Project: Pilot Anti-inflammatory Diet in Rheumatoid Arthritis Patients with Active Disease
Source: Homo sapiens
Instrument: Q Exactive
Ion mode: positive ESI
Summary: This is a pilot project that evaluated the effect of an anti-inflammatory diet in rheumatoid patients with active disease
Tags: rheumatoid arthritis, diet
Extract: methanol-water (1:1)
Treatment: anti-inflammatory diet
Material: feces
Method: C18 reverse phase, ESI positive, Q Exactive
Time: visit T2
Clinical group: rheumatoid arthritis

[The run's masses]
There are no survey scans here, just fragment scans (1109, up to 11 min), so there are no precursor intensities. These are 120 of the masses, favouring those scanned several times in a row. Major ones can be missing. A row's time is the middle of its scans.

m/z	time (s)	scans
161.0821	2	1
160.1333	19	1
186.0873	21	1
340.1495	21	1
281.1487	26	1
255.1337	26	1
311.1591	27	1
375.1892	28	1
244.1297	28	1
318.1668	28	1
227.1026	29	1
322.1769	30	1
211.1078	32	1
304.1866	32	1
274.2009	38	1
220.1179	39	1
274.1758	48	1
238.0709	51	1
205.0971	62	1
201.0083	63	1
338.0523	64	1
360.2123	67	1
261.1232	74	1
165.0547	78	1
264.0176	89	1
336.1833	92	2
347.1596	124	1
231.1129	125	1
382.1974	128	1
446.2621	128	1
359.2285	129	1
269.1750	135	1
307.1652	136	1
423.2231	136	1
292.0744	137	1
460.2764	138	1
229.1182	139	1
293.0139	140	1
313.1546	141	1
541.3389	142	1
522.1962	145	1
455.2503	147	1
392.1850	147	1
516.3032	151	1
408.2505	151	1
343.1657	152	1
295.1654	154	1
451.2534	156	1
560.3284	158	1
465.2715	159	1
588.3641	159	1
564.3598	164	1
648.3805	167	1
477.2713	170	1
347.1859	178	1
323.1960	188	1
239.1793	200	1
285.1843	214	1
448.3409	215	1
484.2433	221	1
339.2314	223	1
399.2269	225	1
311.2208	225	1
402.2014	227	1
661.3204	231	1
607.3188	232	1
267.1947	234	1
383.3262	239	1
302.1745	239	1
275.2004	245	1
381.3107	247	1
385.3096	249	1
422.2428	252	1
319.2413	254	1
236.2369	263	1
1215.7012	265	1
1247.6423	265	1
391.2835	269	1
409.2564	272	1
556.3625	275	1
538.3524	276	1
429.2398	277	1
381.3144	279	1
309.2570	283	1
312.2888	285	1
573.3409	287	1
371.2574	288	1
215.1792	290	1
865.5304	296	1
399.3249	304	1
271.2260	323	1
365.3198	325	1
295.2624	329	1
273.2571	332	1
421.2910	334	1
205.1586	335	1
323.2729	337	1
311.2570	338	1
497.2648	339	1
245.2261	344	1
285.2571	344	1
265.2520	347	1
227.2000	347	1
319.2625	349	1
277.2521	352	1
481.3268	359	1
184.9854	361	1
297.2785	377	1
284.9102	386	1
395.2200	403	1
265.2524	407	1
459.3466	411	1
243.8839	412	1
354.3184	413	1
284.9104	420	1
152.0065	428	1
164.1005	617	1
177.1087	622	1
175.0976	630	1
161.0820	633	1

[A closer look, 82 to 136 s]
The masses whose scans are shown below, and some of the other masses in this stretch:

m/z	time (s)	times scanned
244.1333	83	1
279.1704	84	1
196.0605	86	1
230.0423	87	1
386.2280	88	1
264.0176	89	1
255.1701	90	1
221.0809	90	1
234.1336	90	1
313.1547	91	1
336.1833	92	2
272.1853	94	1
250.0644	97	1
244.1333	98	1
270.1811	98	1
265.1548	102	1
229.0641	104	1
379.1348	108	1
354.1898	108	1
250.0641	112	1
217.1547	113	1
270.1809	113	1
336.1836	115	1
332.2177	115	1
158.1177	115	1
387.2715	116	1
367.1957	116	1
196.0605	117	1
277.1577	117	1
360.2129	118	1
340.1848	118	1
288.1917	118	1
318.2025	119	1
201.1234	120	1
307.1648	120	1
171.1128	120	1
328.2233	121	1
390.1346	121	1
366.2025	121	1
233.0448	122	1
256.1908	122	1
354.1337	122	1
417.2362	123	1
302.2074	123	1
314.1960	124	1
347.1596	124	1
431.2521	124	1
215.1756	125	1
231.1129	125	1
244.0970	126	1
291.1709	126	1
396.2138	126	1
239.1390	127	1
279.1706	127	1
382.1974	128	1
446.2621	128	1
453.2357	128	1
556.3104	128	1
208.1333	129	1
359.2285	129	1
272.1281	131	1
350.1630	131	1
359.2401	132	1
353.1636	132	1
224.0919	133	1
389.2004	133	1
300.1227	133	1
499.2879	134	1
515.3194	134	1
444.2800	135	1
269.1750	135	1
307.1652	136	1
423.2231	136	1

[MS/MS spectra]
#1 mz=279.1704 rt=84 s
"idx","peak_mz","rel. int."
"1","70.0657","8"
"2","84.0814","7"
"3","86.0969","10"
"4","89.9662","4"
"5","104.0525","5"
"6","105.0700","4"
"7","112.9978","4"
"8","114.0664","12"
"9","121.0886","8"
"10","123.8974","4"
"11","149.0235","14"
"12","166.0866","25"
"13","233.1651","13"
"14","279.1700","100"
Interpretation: Best ion formula, uncertain: C15H23N2O3+.
Peak assignments: 70.0657 C4H8N+ | 84.0814 C5H10N+ loss of C10H13NO3 | 86.0969 C5H12N+ loss of C10H11NO3 | 105.0700 C8H9+ loss of C7H14N2O3 | 112.9978 C3HN2O3+ loss of C12H22 | 121.0886 C8H11N+• | 149.0235 C8H5O3+ loss of C7H18N2 | 166.0866 C9H12NO2+ loss of C6H11NO | 233.1651 C14H21N2O+ loss of CH2O2 | 279.1700 precursor

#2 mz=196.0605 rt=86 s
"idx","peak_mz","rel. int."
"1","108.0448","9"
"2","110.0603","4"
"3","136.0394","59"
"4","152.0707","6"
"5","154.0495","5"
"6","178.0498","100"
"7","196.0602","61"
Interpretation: Ion C9H10NO4+, likely [M+H]+ of C9H9NO4; structure open.
Peak assignments: 108.0448 C6H6NO+ loss of C3H4O3 | 136.0394 C7H6NO2+ loss of C2H4O2 | 152.0707 C8H10NO2+ loss of CO2 | 154.0495 C7H8NO3+ loss of C2H2O | 178.0498 C9H8NO3+ loss of H2O | 196.0602 precursor

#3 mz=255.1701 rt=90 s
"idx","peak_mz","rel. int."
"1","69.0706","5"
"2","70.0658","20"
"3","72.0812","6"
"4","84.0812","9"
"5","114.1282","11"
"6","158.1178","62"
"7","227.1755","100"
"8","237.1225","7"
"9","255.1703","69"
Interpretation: Best ion formula, uncertain: C13H23N2O3+.
Peak assignments: 69.0706 C5H9+ loss of C8H14N2O3 | 70.0658 C4H8N+ loss of C9H15NO3 | 72.0812 C4H10N+ loss of C9H13NO3 | 84.0812 C5H10N+ loss of C8H13NO3 | 114.1282 C7H16N+ loss of C6H7NO3 | 158.1178 C8H16NO2+ loss of C5H7NO | 227.1755 C12H23N2O2+ loss of CO | 255.1703 precursor

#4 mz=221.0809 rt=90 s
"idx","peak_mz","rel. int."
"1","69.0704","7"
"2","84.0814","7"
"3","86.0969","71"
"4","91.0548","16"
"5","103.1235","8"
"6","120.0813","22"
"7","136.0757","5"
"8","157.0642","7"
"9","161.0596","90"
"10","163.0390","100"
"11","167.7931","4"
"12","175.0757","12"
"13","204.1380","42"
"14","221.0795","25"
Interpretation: Precursor loses CH2O2 to 175.0757, C2H4O2 to 161.0596. Low-mass fragments fit 91.0548 C7H7+, 86.0969 C5H12N+, 84.0814 C5H10N+, 69.0704 C5H9+. Often a marker: 91.0548 (benzyl or tropylium), 86.0969 (leucine or isoleucine immonium); isomers are possible. No formula scored well. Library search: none.

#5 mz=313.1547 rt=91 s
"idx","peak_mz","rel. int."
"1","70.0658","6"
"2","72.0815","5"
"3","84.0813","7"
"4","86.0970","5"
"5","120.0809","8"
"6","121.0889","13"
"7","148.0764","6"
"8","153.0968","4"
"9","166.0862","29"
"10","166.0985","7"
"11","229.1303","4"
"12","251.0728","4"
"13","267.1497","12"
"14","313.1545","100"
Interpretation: Ion C18H21N2O3+, likely [M+H]+ of C18H20N2O3; structure open.
Peak assignments: 70.0658 C4H8N+ | 72.0815 C4H10N+ | 84.0813 C5H10N+ | 86.0970 C5H12N+ | 120.0809 C8H10N+ loss of C10H11NO3 | 121.0889 C8H11N+• | 148.0764 C9H10NO+ loss of C9H11NO2 | 166.0862 C9H12NO2+ loss of C9H9NO | 166.0985 C10H14O2+• | 267.1497 C17H19N2O+ loss of CH2O2 | 313.1545 precursor
Possible structures for C18H20N2O3 [M+H]+ (probability): 14% Phe-Phe, NC(Cc1ccccc1)C(=O)NC(Cc1ccccc1)C(=O)O | 86% other

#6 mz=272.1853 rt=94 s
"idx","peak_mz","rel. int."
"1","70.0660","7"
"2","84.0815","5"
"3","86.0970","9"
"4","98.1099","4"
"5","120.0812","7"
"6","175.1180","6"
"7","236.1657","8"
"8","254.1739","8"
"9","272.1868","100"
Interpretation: Best ion formula, uncertain: C14H26NO4+.
Peak assignments: 70.0660 C4H8N+ | 84.0815 C5H10N+ loss of C9H16O4 | 86.0970 C5H12N+ loss of C9H14O4 | 120.0812 C8H10N+ | 236.1657 C14H22NO2+ loss of 2 H2O | 254.1739 C14H24NO3+ loss of H2O | 272.1868 precursor

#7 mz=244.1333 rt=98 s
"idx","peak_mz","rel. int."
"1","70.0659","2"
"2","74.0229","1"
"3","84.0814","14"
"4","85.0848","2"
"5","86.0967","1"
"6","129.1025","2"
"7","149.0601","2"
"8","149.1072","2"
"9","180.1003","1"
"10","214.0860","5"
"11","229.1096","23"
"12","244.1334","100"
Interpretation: Composition C15H18NO2+; not identified further.
Peak assignments: 70.0659 C4H8N+ loss of C11H10O2 | 84.0814 C5H10N+ loss of C10H8O2 | 86.0967 C5H12N+ loss of C10H6O2 | 149.0601 C9H9O2+ loss of C6H9N | 214.0860 C13H12NO2+ loss of C2H6 | 229.1096 C14H15NO2+• | 244.1334 precursor
Possible structures for C15H17NO2 [M+H]+ (probability): 17% 4-methoxy-N-(4-methoxyphenyl)-N-methylaniline, COc1ccc(N(C)c2ccc(OC)cc2)cc1 | 83% other

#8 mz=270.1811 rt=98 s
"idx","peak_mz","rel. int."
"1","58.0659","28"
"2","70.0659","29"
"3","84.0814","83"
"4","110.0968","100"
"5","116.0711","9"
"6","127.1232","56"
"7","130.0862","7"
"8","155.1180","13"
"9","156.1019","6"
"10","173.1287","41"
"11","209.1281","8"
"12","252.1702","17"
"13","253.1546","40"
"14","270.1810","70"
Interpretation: Ion C13H24N3O3+, likely [M+H]+ of C13H23N3O3; structure open.
Peak assignments: 58.0659 C3H8N+ | 70.0659 C4H8N+ | 84.0814 C5H10N+ loss of C8H14N2O3 | 110.0968 C7H12N+ loss of C6H12N2O3 | 116.0711 C5H10NO2+ loss of C8H14N2O | 127.1232 C7H15N2+ loss of C6H9NO3 | 130.0862 C6H12NO2+ loss of C7H12N2O | 155.1180 C8H15N2O+ loss of C5H9NO2 | 156.1019 C8H14NO2+ loss of C5H10N2O | 173.1287 C8H17N2O2+ loss of C5H7NO | 209.1281 C11H17N2O2+ loss of C2H7NO | 252.1702 C13H22N3O2+ loss of H2O | 253.1546 C13H21N2O3+ loss of NH3 | 270.1810 precursor

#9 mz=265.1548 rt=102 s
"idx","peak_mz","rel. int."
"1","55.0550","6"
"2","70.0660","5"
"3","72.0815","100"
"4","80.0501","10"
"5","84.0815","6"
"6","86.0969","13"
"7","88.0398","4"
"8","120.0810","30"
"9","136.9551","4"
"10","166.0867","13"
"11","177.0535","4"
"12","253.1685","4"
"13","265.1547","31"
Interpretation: [M+H]+ of Valylphenylalanine (C14H20N2O3); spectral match. CC(C)C(N)C(=O)NC(Cc1ccccc1)C(=O)O.
Peak assignments: 55.0550 C4H7+ | 70.0660 C4H8N+ loss of C10H13NO3 | 72.0815 C4H10N+ valine immonium | 84.0815 C5H10N+ loss of C9H11NO3 | 86.0969 C5H12N+ loss of C9H9NO3 | 120.0810 C8H10N+ phenylalanine immonium | 166.0867 C9H12NO2+ (piece *NC(Cc1ccccc1)C(=O)O) | 265.1547 precursor

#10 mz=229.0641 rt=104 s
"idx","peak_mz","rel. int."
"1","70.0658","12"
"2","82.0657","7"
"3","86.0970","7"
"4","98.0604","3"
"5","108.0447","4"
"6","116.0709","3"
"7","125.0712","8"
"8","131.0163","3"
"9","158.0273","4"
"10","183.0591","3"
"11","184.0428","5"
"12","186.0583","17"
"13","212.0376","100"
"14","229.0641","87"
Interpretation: Composition C9H13N2O3S+; not identified further.
Peak assignments: 70.0658 C4H8N+ loss of C5H5NO3S | 82.0657 C5H8N+ loss of C4H5NO3S | 108.0447 C6H6NO+ loss of C3H7NO2S | 125.0712 C6H9N2O+ loss of C3H4O2S | 158.0273 C6H8NO2S+ loss of C3H5NO | 184.0428 C8H10NO2S+ loss of CH3NO | 186.0583 C8H12NO2S+ loss of HNCO | 212.0376 C9H10NO3S+ loss of NH3 | 229.0641 precursor

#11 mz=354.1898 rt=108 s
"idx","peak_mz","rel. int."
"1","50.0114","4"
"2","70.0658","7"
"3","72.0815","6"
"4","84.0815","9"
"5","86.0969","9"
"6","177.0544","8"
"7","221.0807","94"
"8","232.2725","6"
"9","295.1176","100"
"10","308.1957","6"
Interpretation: Ion C18H28NO6+, likely [M]+ of C18H28NO6; structure open.
Peak assignments: 70.0658 C4H8N+ | 72.0815 C4H10N+ | 84.0815 C5H10N+ | 86.0969 C5H12N+ | 177.0544 C10H9O3+ loss of C8H19NO3 | 221.0807 C12H13O4+ loss of C6H15NO2 | 295.1176 C15H19O6+ loss of C3H9N

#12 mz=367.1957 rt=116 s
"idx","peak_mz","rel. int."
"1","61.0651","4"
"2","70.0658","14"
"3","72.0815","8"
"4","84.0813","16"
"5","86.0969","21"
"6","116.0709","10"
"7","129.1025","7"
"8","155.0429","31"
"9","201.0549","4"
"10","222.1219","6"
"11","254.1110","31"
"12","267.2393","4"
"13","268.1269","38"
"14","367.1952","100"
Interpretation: Ion C15H28N4NaO5+, likely [M+Na]+ of C15H28N4O5; structure open.
Peak assignments: 61.0651 C3H9O+ | 70.0658 C4H8N+ | 72.0815 C4H10N+ | 84.0813 C5H10N+ | 86.0969 C5H12N+ | 116.0709 C5H10NO2+ | 129.1025 C6H13N2O+ | 155.0429 C4H8N2NaO3+ | 201.0549 C12H9O3+ | 222.1219 C9H17N3NaO2+ loss of C6H11NO3 | 254.1110 C9H17N3NaO4+ loss of C6H11NO | 268.1269 C10H19N3NaO4+ loss of C5H9NO | 367.1952 precursor

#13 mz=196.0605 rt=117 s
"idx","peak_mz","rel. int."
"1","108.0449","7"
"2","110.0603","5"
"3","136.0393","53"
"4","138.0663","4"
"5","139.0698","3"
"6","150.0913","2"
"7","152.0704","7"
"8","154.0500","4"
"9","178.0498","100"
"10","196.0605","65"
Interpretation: Ion C9H10NO4+, likely [M+H]+ of C9H9NO4; structure open.
Peak assignments: 108.0449 C6H6NO+ loss of C3H4O3 | 110.0603 C6H8NO+ loss of C3H2O3 | 136.0393 C7H6NO2+ loss of C2H4O2 | 152.0704 C8H10NO2+ loss of CO2 | 154.0500 C7H8NO3+ loss of C2H2O | 178.0498 C9H8NO3+ loss of H2O | 196.0605 precursor

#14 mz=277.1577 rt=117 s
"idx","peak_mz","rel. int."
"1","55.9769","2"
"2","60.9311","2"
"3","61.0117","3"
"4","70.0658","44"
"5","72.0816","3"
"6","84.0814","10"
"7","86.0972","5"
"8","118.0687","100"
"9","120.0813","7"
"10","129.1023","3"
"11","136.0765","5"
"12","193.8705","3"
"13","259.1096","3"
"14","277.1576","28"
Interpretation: Ion C12H25N2O3S+, likely [M+H]+ of C12H24N2O3S; structure open.
Peak assignments: 70.0658 C4H8N+ | 84.0814 C5H10N+ loss of C7H15NO3S | 86.0972 C5H12N+ loss of C7H13NO3S | 118.0687 C5H12NS+ loss of C7H13NO3 | 120.0813 C8H10N+ | 136.0765 C8H10NO+ | 277.1576 precursor

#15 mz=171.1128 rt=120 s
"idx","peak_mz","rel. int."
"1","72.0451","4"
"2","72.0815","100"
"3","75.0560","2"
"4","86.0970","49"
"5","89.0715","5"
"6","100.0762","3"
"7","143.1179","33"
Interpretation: Composition C8H15N2O2+; not identified further.
Peak assignments: 72.0451 C3H6NO+ loss of C5H9NO | 72.0815 C4H10N+ loss of C4H5NO2 | 86.0970 C5H12N+ loss of C3H3NO2 | 89.0715 C3H9N2O+ loss of C5H6O | 143.1179 C7H15N2O+ loss of CO

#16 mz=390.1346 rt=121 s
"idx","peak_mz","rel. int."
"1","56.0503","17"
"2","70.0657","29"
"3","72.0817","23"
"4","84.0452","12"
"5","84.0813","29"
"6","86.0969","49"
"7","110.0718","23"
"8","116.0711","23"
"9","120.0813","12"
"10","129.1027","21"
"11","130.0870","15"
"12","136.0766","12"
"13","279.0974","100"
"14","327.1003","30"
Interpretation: Low-mass fragments fit 136.0766 C8H10NO+, 130.0870 C6H12NO2+, 129.1027 C6H13N2O+, 120.0813 C8H10N+, 116.0711 C5H10NO2+, 86.0969 C5H12N+, 84.0813 C5H10N+, 84.0452 C4H6NO+, 72.0817 C4H10N+, 70.0657 C4H8N+, 56.0503 C3H6N+. Often a marker: 86.0969 (leucine or isoleucine immonium), 84.0813 (lysine or pipecolate immonium), 70.0657 (proline immonium); isomers are possible. No formula scored well. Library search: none.

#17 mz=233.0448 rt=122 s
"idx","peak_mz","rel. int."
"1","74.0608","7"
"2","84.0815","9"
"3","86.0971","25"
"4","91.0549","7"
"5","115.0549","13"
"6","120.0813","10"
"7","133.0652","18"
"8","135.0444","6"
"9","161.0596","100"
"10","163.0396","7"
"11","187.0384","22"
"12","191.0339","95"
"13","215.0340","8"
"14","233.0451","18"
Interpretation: Best formula C12H8O5 as [M+H]+; not identified further.
Peak assignments: 115.0549 C9H7+ loss of C3H2O5 | 133.0652 C9H9O+ loss of C3O4 | 135.0444 C8H7O2+ loss of C4H2O3 | 161.0596 C10H9O2+ loss of C2O3 | 163.0396 C9H7O3+ loss of C3H2O2 | 187.0384 C11H7O3+ loss of CH2O2 | 191.0339 C10H7O4+ loss of C2H2O | 215.0340 C12H7O4+ loss of H2O | 233.0451 precursor

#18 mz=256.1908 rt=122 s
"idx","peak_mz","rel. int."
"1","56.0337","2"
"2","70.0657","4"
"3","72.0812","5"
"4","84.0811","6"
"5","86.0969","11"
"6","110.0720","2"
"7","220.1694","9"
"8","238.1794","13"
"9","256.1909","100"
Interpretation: Composition C14H26NO3+; not identified further.
Peak assignments: 70.0657 C4H8N+ loss of C10H18O3 | 72.0812 C4H10N+ loss of C10H16O3 | 84.0811 C5H10N+ loss of C9H16O3 | 86.0969 C5H12N+ loss of C9H14O3 | 220.1694 C14H22NO+ loss of 2 H2O | 238.1794 C14H24NO2+ loss of H2O | 256.1909 precursor

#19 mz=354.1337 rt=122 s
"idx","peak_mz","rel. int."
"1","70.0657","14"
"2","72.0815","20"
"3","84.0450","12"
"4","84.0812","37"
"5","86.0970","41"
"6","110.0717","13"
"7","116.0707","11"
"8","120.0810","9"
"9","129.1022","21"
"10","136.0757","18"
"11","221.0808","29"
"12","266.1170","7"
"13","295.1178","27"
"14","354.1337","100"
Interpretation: Low-mass fragments fit 120.0810 C8H10N+, 116.0707 C5H10NO2+, 86.0970 C5H12N+, 84.0812 C5H10N+, 84.0450 C4H6NO+, 72.0815 C4H10N+, 70.0657 C4H8N+. Often a marker: 120.0810 (phenylalanine immonium), 86.0970 (leucine or isoleucine immonium), 84.0812 (lysine or pipecolate immonium); isomers are possible. No formula scored well. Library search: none.

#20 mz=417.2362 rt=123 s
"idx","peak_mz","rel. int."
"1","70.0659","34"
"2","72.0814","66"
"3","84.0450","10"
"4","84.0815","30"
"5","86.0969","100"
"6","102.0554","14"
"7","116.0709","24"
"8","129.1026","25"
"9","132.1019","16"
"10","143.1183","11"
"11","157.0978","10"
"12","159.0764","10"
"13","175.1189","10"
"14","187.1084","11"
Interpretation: Ion C18H33N4O7+, likely [M+H]+ of C18H32N4O7; structure open.
Peak assignments: 70.0659 C4H8N+ | 72.0814 C4H10N+ | 84.0450 C4H6NO+ | 84.0815 C5H10N+ | 86.0969 C5H12N+ | 102.0554 C4H8NO2+ | 116.0709 C5H10NO2+ | 129.1026 C6H13N2O+ | 132.1019 C6H14NO2+ | 143.1183 C7H15N2O+ | 157.0978 C7H13N2O2+ | 159.0764 C6H11N2O3+ | 175.1189 C6H15N4O2+ | 187.1084 C8H15N2O3+

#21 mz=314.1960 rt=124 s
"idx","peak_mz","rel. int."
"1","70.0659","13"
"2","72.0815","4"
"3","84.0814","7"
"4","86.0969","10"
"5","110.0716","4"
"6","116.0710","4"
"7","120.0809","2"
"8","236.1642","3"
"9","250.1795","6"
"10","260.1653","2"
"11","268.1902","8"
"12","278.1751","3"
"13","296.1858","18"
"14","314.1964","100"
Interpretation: Composition C16H28NO5+; not identified further.
Peak assignments: 70.0659 C4H8N+ | 72.0815 C4H10N+ | 84.0814 C5H10N+ | 86.0969 C5H12N+ | 116.0710 C5H10NO2+ loss of C11H18O3 | 120.0809 C8H10N+ loss of C8H18O5 | 236.1642 C14H22NO2+ loss of C2H6O3 | 250.1795 C15H24NO2+ loss of CH2O2 + H2O | 260.1653 C16H22NO2+ loss of 3 H2O | 268.1902 C15H26NO3+ loss of CH2O2 | 278.1751 C16H24NO3+ loss of 2 H2O | 296.1858 C16H26NO4+ loss of H2O | 314.1964 precursor

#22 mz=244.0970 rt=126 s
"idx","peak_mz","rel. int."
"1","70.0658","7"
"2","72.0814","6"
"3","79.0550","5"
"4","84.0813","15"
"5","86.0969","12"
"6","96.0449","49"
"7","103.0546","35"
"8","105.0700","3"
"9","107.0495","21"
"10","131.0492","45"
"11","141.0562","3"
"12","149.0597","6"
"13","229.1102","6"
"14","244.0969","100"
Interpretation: Best ion formula, uncertain: C14H14NO3+.
Peak assignments: 70.0658 C4H8N+ loss of C10H6O3 | 79.0550 C6H7+ loss of C8H7NO3 | 96.0449 C5H6NO+ loss of C9H8O2 | 103.0546 C8H7+ loss of C6H7NO3 | 105.0700 C8H9+ loss of C6H5NO3 | 107.0495 C7H7O+ loss of C7H7NO2 | 131.0492 C9H7O+ loss of C5H7NO2 | 149.0597 C9H9O2+ loss of C5H5NO | 244.0969 precursor

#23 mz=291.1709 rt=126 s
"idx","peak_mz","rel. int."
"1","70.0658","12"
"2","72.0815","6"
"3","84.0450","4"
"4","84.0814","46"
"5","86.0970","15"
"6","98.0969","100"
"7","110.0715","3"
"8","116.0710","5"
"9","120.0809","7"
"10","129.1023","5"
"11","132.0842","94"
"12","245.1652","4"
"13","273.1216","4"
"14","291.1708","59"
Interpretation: Ion C16H23N2O3+, likely [M+H]+ of C16H22N2O3; structure open. Likely class: Carboxylic acids and derivatives. A better scan would help confirm this.
Peak assignments: 70.0658 C4H8N+ | 72.0815 C4H10N+ | 84.0814 C5H10N+ | 86.0970 C5H12N+ | 98.0969 C6H12N+ loss of C10H11NO3 | 116.0710 C5H10NO2+ loss of C11H13NO | 120.0809 C8H10N+ loss of C8H13NO3 | 129.1023 C6H13N2O+ loss of C10H10O2 | 245.1652 C15H21N2O+ loss of CH2O2 | 291.1708 precursor

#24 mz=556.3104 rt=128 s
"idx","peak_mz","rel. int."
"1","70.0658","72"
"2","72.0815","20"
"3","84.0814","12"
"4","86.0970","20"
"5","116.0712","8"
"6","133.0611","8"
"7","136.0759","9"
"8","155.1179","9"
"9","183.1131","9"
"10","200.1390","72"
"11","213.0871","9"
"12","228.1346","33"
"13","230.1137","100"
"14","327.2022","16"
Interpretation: Ion C24H42N7O8+, likely [M+H]+ of C24H41N7O8; structure open.
Peak assignments: 70.0658 C4H8N+ | 72.0815 C4H10N+ | 84.0814 C5H10N+ | 86.0970 C5H12N+ | 116.0712 C5H10NO2+ | 133.0611 C4H9N2O3+ | 136.0759 C8H10NO+ | 155.1179 C8H15N2O+ | 183.1131 C9H15N2O2+ | 200.1390 C9H18N3O2+ | 213.0871 C9H13N2O4+ | 228.1346 C10H18N3O3+ | 230.1137 C9H16N3O4+
Possible structures for C24H41N7O8 [M+H]+ (probability): 12% CCC(C)C(NC(=O)C(N)CC(N)=O)C(=O)NC(C(=O)N1CCCC1C(=O)NC(CC(N)=O)C(=O)O)C(C)C (in silico) | 3% CC(C)CC(NC(=O)C(N)CC(N)=O)C(=O)NC(C(=O)N1CCCC1C(=O)NC(CC(N)=O)C(=O)O)C(C)C (in silico) | 85% other

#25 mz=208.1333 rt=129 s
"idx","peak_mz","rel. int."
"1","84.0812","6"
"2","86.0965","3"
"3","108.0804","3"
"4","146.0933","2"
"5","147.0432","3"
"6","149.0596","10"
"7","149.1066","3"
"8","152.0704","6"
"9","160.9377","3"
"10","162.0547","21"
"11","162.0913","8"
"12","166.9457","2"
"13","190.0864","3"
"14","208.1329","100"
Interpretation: Best ion formula, uncertain: C12H18NO2+.

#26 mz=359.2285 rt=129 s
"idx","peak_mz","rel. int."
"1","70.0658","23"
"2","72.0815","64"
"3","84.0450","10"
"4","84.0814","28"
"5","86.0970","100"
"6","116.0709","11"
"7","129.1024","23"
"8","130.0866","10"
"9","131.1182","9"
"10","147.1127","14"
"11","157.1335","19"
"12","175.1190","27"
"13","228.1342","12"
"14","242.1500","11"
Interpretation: Ion C16H31N4O5+, likely [M+H]+ of C16H30N4O5; structure open.
Peak assignments: 70.0658 C4H8N+ | 72.0815 C4H10N+ | 84.0450 C4H6NO+ | 84.0814 C5H10N+ | 86.0970 C5H12N+ | 116.0709 C5H10NO2+ | 129.1024 C6H13N2O+ | 130.0866 C6H12NO2+ | 131.1182 C6H15N2O+ | 147.1127 C6H15N2O2+ | 157.1335 C8H17N2O+ | 175.1190 C6H15N4O2+ loss of C10H16O3 | 228.1342 C10H18N3O3+ loss of C6H13NO2 | 242.1500 C11H20N3O3+ loss of C5H11NO2

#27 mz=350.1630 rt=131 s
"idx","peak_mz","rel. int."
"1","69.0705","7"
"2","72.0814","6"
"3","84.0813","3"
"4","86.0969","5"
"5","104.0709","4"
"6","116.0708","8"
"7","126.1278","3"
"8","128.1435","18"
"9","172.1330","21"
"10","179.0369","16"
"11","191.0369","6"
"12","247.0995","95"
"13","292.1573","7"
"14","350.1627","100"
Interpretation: Ion C18H25ClN3O2+, likely [M+H]+ of C18H24ClN3O2; structure open. Likely class: Quinolines and derivatives.
Peak assignments: 69.0705 C5H9+ | 72.0814 C4H10N+ | 86.0969 C5H12N+ | 116.0708 C5H10NO2+ | 128.1435 C8H18N+ | 172.1330 C9H18NO2+ loss of C9H7ClN2 | 179.0369 C9H8ClN2+ loss of C9H17NO2 | 191.0369 C10H8ClN2+ loss of C8H17NO2 | 247.0995 C14H16ClN2+ loss of C4H9NO2 | 292.1573 C16H23ClN3+ loss of C2H2O2 | 350.1627 precursor
Possible structures for C18H24ClN3O2 [M+H]+ (probability): 19% CCN(CCCC(C)Nc1ccnc2cc(Cl)ccc12)CC(=O)O (in silico) | 81% other

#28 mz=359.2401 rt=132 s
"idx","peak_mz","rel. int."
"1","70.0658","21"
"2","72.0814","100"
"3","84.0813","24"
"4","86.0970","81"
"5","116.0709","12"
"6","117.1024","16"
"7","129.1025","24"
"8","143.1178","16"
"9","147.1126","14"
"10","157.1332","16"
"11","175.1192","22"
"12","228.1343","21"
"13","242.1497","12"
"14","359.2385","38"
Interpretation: Ion C15H31N6O4+, likely [M+H]+ of C15H30N6O4; structure open.
Peak assignments: 70.0658 C4H8N+ | 72.0814 C4H10N+ | 84.0813 C5H10N+ | 86.0970 C5H12N+ | 116.0709 C5H10NO2+ | 117.1024 C5H13N2O+ | 129.1025 C6H13N2O+ | 143.1178 C7H15N2O+ | 147.1126 C6H15N2O2+ | 157.1332 C8H17N2O+ | 175.1192 C6H15N4O2+ loss of C9H16N2O2 | 228.1343 C10H18N3O3+ loss of C5H13N3O | 242.1497 C11H20N3O3+ loss of C4H11N3O | 359.2385 precursor

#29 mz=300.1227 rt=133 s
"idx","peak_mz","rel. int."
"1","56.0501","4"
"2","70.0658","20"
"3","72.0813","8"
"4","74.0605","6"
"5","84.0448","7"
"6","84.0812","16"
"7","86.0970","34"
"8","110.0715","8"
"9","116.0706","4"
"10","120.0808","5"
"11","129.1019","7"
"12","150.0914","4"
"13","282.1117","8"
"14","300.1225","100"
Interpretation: C17H18NO4+ fits the precursor's mass; [M+H]+ of C17H17NO4. Structure not assigned.
Peak assignments: 56.0501 C3H6N+ | 70.0658 C4H8N+ | 72.0813 C4H10N+ | 74.0605 C3H8NO+ | 84.0448 C4H6NO+ | 84.0812 C5H10N+ | 86.0970 C5H12N+ | 116.0706 C5H10NO2+ loss of C12H8O2 | 120.0808 C8H10N+ loss of C9H8O4 | 150.0914 C9H12NO+ loss of C8H6O3 | 282.1117 C17H16NO3+ loss of H2O | 300.1225 precursor

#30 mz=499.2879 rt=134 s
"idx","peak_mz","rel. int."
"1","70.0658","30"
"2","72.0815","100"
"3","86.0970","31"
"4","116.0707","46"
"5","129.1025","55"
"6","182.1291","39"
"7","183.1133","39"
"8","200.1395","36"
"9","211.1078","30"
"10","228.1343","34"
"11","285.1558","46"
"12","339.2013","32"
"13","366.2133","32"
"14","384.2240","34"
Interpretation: Ion C22H39N6O7+, likely [M+H]+ of C22H38N6O7; structure open.
Peak assignments: 70.0658 C4H8N+ | 72.0815 C4H10N+ | 86.0970 C5H12N+ | 116.0707 C5H10NO2+ | 129.1025 C6H13N2O+ | 182.1291 C9H16N3O+ | 183.1133 C9H15N2O2+ | 200.1395 C9H18N3O2+ | 211.1078 C10H15N2O3+ | 228.1343 C10H18N3O3+ | 285.1558 C12H21N4O4+ | 339.2013 C16H27N4O4+ loss of C6H12N2O3 | 366.2133 C17H28N5O4+ loss of C5H11NO3 | 384.2240 C17H30N5O5+ loss of C5H9NO2
Possible structures for C22H38N6O7 [M+H]+ (probability): 12% CC(C)C(NC(=O)C(N)CCC(N)=O)C(=O)NCC(=O)NC(C(=O)N1CCCC1C(=O)O)C(C)C (in silico) | 88% other

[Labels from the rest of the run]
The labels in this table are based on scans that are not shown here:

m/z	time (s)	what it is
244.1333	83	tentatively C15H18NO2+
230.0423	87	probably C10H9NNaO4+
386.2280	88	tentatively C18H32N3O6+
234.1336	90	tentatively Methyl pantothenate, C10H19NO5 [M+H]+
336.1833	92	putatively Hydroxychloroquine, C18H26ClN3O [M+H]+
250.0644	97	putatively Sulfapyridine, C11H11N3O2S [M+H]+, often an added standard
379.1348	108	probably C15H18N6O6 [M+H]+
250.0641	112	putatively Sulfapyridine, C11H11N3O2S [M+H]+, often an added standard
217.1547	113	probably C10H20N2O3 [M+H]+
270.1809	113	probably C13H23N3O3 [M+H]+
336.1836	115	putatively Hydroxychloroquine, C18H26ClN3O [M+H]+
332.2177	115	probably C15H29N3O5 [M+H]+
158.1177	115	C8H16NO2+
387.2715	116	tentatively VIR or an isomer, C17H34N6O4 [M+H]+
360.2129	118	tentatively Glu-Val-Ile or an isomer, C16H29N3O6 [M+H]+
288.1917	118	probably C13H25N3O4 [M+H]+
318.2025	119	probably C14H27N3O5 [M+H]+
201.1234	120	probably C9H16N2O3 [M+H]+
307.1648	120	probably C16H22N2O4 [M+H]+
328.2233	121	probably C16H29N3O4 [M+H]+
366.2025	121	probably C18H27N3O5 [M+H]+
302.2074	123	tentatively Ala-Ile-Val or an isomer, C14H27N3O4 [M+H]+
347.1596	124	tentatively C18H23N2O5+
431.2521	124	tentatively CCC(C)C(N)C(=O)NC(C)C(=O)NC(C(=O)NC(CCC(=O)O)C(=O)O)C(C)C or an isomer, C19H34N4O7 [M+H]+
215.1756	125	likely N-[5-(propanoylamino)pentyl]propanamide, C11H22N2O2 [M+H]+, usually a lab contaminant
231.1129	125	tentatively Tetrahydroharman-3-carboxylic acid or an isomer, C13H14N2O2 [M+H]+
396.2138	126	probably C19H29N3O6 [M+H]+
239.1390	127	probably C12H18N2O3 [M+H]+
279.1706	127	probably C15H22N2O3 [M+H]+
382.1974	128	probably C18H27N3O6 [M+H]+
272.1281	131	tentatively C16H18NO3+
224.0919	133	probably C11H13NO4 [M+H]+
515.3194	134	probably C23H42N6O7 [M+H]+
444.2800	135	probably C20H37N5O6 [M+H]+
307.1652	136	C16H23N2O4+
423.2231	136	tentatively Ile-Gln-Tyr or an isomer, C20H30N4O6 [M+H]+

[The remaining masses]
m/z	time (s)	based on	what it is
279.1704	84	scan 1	tentatively C15H23N2O3+
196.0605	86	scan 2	probably C9H9NO4 [M+H]+
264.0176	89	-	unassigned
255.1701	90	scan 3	tentatively C13H23N2O3+
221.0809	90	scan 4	unassigned
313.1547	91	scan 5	probably C18H20N2O3 [M+H]+
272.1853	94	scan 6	tentatively C14H26NO4+
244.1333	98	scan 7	C15H18NO2+
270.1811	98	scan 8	probably C13H23N3O3 [M+H]+
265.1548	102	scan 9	putatively Valylphenylalanine, C14H20N2O3 [M+H]+
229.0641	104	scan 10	C9H13N2O3S+
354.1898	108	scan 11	probably C18H28NO6 [M]+
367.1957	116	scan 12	probably C15H28N4O5 [M+Na]+
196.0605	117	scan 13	probably C9H9NO4 [M+H]+
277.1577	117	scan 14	probably C12H24N2O3S [M+H]+
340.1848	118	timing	probably [M+Na]+ of the molecule that gives 318.2025 (C14H27N3O5)
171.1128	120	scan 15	C8H15N2O2+
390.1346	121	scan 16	unassigned
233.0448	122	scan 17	probably C12H8O5 [M+H]+
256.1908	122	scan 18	C14H26NO3+
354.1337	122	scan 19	unassigned
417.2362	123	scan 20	probably C18H32N4O7 [M+H]+
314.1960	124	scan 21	C16H28NO5+
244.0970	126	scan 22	tentatively C14H14NO3+
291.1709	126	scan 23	probably C16H22N2O3 [M+H]+
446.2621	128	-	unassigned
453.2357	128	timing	probably [M+Na]+ of the molecule that gives 431.2521 (C19H34N4O7)
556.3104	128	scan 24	probably C24H41N7O8 [M+H]+
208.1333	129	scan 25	tentatively C12H18NO2+
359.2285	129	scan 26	probably C16H30N4O5 [M+H]+
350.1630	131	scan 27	probably C18H24ClN3O2 [M+H]+
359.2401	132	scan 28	probably C15H30N6O4 [M+H]+
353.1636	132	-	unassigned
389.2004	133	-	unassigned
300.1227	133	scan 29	probably C17H17NO4 [M+H]+
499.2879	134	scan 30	probably C22H38N6O7 [M+H]+
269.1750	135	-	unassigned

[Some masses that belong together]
- At 119 s, 2 masses probably come from one molecule, C14H27N3O5: 318.2025 [M+H]+ and 340.1848 [M+Na]+.
- At 124 s, 2 masses probably come from one molecule, tentatively CCC(C)C(N)C(=O)NC(C)C(=O)NC(C(=O)NC(CCC(=O)O)C(=O)O)C(C)C or an isomer (C19H34N4O7): 431.2521 [M+H]+ and 453.2357 [M+Na]+.